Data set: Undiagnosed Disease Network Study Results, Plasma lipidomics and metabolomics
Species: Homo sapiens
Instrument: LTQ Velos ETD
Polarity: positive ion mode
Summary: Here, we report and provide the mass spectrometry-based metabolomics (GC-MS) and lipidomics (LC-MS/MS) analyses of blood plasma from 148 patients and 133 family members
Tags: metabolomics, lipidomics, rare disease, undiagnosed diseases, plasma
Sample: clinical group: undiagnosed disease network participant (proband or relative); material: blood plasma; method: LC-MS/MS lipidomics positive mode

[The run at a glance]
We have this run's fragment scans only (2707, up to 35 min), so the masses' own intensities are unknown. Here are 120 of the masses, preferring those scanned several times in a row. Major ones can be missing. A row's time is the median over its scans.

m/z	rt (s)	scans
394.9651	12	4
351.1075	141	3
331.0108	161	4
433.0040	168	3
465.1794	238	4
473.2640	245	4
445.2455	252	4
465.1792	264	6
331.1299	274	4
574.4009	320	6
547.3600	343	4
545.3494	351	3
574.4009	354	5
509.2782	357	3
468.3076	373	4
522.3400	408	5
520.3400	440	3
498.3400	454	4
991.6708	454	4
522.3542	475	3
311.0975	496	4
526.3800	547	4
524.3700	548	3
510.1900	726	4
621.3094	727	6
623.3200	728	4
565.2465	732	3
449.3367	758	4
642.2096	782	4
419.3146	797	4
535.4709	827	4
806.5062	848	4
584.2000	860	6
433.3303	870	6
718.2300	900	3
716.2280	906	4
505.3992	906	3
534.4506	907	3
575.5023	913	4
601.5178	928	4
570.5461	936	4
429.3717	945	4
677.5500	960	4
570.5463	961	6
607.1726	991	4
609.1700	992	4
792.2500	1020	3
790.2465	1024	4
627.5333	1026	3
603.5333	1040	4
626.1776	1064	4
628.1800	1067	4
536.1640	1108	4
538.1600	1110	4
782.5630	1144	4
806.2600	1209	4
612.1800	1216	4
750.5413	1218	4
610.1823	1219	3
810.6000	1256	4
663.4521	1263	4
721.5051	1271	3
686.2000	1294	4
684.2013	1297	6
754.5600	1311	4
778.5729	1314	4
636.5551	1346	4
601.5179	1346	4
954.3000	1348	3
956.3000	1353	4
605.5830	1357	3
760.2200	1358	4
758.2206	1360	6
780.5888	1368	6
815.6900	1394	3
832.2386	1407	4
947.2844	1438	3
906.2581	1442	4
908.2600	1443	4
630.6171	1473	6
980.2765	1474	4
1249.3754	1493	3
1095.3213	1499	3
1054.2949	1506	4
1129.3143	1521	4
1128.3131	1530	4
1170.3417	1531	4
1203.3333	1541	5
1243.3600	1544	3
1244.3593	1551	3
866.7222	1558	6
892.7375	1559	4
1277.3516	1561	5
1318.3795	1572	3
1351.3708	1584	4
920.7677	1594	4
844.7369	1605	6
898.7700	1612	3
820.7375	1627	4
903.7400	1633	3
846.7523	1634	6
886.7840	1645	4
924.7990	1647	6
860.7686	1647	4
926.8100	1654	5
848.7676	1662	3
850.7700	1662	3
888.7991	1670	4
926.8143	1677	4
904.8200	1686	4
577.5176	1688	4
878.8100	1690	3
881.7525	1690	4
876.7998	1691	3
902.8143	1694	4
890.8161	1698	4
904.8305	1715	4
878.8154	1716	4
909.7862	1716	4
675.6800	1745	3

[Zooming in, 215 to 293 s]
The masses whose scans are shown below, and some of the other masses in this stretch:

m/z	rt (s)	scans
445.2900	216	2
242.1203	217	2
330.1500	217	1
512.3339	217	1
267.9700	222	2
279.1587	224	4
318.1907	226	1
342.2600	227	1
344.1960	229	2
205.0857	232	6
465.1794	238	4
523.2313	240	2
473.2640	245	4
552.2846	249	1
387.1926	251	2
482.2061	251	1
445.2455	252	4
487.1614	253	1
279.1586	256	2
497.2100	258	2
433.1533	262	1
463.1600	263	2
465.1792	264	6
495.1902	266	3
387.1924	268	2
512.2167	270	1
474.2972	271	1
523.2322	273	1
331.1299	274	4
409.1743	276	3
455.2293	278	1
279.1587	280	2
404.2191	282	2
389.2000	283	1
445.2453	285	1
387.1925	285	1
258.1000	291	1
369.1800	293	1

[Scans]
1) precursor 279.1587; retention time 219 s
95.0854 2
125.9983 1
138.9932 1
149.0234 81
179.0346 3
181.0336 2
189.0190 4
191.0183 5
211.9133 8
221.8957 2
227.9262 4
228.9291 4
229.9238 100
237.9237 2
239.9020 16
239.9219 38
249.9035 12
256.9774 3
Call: Ion formula probably C16H23O4+. Much of the strong signal is not assigned to this ion.

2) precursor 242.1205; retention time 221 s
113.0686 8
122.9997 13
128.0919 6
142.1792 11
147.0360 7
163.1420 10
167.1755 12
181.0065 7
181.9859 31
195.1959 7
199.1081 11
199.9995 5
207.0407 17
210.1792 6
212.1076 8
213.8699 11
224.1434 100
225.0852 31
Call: Ion formula probably C12H20NO2S+. This scan alone may not settle the call. Much of the strong signal is not assigned to this ion.

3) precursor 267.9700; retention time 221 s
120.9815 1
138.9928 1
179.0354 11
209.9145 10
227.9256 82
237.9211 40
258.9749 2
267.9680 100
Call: Likely inorganic or metal-containing ion.

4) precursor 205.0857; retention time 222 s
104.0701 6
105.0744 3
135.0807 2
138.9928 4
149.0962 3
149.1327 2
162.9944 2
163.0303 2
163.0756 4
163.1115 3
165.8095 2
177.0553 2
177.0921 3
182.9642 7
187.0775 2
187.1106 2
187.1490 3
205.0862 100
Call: Precursor loses CO to 177.0921, C2H4 to 177.0553, C2H2O to 163.0756. Composition C12H13O3+; not identified further. This scan alone may not settle the call.

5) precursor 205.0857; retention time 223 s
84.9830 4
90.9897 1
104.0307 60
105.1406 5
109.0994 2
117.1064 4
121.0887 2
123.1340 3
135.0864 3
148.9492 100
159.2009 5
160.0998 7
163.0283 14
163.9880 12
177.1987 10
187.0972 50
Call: Composition C12H13O3+; not identified further. This scan alone may not settle the call. Much of the strong signal is not assigned to this ion.

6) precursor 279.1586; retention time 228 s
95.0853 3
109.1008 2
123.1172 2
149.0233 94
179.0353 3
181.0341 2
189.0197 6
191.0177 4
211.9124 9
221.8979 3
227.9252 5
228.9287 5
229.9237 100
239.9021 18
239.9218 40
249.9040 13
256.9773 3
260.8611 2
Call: Ion formula probably C16H23O4+. Much of the strong signal is not assigned to this ion.

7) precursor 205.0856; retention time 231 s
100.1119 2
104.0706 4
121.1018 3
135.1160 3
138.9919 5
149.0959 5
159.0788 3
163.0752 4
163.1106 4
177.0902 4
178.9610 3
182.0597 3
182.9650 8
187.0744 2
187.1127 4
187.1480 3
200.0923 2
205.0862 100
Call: Precursor loses H2O to 187.0744, CO to 177.0902, C2H2O to 163.0752. Fragment formulas: 177.0902 C11H13O2+, 163.0752 C10H11O2+, 149.0959 C10H13O+. Ion formula probably C12H13O3+.

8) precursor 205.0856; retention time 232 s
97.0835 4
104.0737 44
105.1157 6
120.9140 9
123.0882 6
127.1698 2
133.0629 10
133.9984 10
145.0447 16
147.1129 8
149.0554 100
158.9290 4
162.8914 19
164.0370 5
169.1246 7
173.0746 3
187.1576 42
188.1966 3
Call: Ion formula probably C12H13O3+. This scan alone may not settle the call. Much of the strong signal is not assigned to this ion.

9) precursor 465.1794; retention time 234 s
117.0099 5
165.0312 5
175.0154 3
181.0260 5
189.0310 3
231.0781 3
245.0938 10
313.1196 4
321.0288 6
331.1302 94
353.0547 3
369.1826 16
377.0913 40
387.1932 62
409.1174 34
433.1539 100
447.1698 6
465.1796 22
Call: Precursor loses CH4O to 433.1539, C4H8 to 409.1174. Formula candidates: C20H35O8P2+ 0.80. If right, neutral C20H34O8P2, [M+H]+. If C20H35O8P2+: assigned ions: 433.1539 C19H31O7P2+, 409.1174 C16H27O8P2+, 377.0913 C15H23O7P2+. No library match.

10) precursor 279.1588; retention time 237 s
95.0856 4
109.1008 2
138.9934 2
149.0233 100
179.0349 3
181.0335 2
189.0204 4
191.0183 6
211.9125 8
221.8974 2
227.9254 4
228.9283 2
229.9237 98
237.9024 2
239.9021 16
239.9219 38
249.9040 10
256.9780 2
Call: [M+H]+ of C16H22O4; a weak lead is Dibutyl phthalate, CCCCOC(=O)c1ccccc1C(=O)OCCCC or something close to it. Much of the strong signal is not assigned to this ion.

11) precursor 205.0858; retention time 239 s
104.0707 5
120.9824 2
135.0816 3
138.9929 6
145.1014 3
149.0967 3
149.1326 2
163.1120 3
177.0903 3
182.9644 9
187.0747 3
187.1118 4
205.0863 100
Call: Precursor loses H2O to 187.0747, CO to 177.0903. Ion formula probably C12H13O3+. This scan alone may not settle the call.

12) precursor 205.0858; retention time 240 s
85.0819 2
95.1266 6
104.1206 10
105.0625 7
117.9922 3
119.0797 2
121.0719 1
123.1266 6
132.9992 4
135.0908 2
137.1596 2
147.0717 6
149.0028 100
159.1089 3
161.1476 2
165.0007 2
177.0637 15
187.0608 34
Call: Ion formula probably C12H13O3+. This scan alone may not settle the call. Much of the strong signal is not assigned to this ion.

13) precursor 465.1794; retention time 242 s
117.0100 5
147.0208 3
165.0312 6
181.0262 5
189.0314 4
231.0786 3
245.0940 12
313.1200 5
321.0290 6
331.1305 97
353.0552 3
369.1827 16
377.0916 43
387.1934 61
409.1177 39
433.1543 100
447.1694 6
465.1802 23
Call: Precursor loses CH4O to 433.1543, C4H8 to 409.1177. Formula candidates: C20H35O8P2+ 0.77. If right, neutral C20H34O8P2, [M+H]+. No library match.

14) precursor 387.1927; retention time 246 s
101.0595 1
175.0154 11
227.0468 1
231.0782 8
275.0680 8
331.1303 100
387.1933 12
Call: Precursor loses C4H8 to 331.1303. Formula candidates: C19H32O6P+ 0.20. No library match.

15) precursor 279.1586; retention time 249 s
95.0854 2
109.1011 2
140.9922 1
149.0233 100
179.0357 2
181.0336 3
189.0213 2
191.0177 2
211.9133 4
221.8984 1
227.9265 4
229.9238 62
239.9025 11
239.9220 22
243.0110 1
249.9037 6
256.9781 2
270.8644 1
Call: [M+H]+ of C16H22O4; a weak lead is Dibutyl phthalate, CCCCOC(=O)c1ccccc1C(=O)OCCCC or something close to it.

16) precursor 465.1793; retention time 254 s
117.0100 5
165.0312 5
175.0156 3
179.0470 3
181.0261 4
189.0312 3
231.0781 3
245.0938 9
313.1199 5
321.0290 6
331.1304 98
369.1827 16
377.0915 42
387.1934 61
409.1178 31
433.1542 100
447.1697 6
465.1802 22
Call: Precursor loses CH4O to 433.1542, C4H8 to 409.1178. Formula candidates: C20H35O8P2+ 0.81. If right, neutral C20H34O8P2, [M+H]+. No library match.

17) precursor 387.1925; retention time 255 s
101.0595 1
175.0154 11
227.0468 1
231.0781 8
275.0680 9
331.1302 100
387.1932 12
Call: Precursor loses C4H8 to 331.1302. Ion formula probably C21H32KO4+. This ion alone may not settle the call.

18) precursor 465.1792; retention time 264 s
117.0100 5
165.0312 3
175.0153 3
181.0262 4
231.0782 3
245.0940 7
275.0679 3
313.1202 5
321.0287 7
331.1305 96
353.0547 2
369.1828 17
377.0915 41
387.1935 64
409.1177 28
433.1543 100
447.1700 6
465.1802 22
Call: Precursor loses CH4O to 433.1543, C4H8 to 409.1177. Formula candidates: C20H35O8P2+ 0.81. If right, neutral C20H34O8P2, [M+H]+. If C20H35O8P2+: fragment formulas: 433.1543 C19H31O7P2+, 409.1177 C16H27O8P2+, 377.0915 C15H23O7P2+, 369.1828 C19H30O5P+, 321.0287 C11H15O7P2+, 245.0940 C11H18O4P+. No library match.

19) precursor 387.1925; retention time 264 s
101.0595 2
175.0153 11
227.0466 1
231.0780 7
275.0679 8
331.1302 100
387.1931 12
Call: Precursor loses C4H8 to 331.1302. Formula candidates: C19H32O6P+ 0.54. If C19H32O6P+: assigned product ions: 331.1302 C15H24O6P+, 275.0679 C11H16O6P+, 231.0780 C10H16O4P+, 175.0153 C6H8O4P+. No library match.

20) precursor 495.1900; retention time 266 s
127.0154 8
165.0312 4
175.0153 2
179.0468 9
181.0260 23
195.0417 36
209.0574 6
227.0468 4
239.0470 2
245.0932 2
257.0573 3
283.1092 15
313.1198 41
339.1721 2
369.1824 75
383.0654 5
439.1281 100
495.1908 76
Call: Precursor loses C4H8 to 439.1281. Formula candidates: C21H37O9P2+ 0.85. If right, neutral C21H36O9P2, [M+H]+. If C21H37O9P2+: assigned product ions: 439.1281 C17H29O9P2+, 369.1824 C19H30O5P+, 313.1198 C15H22O5P+, 283.1092 C14H20O4P+, 195.0417 C6H12O5P+, 181.0260 C5H10O5P+. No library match.

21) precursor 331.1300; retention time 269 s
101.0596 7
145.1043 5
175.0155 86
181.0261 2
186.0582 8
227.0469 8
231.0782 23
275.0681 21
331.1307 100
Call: Precursor loses C4H8 to 275.0681. Ion formula probably C15H24O6P+.
Ranked candidates for C15H23O6P [M+H]+: CCCCOP(=O)(OCC1(CO)COC1)Oc1ccccc1 (in silico): 0.15; something else: 0.85

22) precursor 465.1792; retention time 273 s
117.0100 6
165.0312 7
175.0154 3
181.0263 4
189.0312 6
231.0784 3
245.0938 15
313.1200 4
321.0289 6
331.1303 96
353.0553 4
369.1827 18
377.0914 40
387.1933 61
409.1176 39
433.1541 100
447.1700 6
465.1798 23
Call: Precursor loses CH4O to 433.1541, C4H8 to 409.1176. Formula candidates: C20H35O8P2+ 0.81. If right, neutral C20H34O8P2, [M+H]+. If C20H35O8P2+: assigned product ions: 433.1541 C19H31O7P2+, 409.1176 C16H27O8P2+, 377.0914 C15H23O7P2+, 369.1827 C19H30O5P+. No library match.

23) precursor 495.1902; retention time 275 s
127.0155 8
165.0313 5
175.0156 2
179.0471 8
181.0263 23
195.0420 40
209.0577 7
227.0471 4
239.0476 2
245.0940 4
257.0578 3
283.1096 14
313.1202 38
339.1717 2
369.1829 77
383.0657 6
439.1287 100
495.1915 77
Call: Precursor loses C4H8 to 439.1287. Formula candidates: C21H37O9P2+ 0.61. If right, neutral C21H36O9P2, [M+H]+. If C21H37O9P2+: assigned product ions: 439.1287 C17H29O9P2+, 369.1829 C19H30O5P+, 195.0420 C6H12O5P+. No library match.

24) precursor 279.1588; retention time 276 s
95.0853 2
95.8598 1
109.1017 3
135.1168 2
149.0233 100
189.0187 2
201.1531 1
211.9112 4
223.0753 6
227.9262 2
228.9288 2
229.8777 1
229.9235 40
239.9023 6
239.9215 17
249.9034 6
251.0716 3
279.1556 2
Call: [M+H]+ of C16H22O4; a weak lead is Dibutyl phthalate, CCCCOC(=O)c1ccccc1C(=O)OCCCC or something close to it.

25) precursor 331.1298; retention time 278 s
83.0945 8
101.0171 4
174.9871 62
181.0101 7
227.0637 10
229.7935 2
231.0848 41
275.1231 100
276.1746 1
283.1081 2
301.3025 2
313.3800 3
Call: Ion formula probably C18H15N6O+. May be an in-source fragment. Much of the strong signal is not assigned to this ion.

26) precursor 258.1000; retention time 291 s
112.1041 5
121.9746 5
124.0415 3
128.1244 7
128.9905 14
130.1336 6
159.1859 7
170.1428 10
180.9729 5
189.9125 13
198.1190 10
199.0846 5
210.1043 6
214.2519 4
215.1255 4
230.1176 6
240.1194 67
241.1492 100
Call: Low-mass fragments fit 130.1336 C6H16N3+. No formula scored well. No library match.

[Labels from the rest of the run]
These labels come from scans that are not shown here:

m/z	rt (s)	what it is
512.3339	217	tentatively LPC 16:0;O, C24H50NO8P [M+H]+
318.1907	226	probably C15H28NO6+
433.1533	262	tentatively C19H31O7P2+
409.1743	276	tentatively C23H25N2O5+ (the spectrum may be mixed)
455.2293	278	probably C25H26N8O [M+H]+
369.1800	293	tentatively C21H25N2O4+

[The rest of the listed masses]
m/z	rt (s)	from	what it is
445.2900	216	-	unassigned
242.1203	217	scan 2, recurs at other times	tentatively C12H20NO2S+ (the spectrum may be mixed) (perhaps background, or a peak's tail)
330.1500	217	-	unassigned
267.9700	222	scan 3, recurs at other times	probably an inorganic or metal-containing ion (perhaps background, or a peak's tail)
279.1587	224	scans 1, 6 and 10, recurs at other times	tentatively Dibutyl phthalate or an isomer, C16H22O4 [M+H]+ (the spectrum may be mixed), usually a lab contaminant (perhaps background, or a peak's tail)
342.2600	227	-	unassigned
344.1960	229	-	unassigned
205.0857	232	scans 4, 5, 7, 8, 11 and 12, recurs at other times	probably C12H13O3+ (perhaps background, or a peak's tail)
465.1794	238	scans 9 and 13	unassigned
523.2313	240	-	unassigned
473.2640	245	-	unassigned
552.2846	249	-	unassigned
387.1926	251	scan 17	tentatively C21H32KO4+
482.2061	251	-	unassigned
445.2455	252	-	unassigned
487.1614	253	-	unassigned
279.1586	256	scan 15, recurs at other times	tentatively Dibutyl phthalate or an isomer, C16H22O4 [M+H]+, usually a lab contaminant (perhaps background, or a peak's tail)
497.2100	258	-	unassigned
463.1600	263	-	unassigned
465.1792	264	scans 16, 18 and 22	unassigned
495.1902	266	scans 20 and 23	unassigned
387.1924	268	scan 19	unassigned
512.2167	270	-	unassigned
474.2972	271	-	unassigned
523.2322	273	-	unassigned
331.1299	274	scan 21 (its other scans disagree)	tentatively C15H24O6P+
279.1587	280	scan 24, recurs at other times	tentatively Dibutyl phthalate or an isomer, C16H22O4 [M+H]+, usually a lab contaminant (perhaps background, or a peak's tail)
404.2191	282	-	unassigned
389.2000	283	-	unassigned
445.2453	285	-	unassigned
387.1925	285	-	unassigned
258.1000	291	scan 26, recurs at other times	unassigned (perhaps background, or a peak's tail)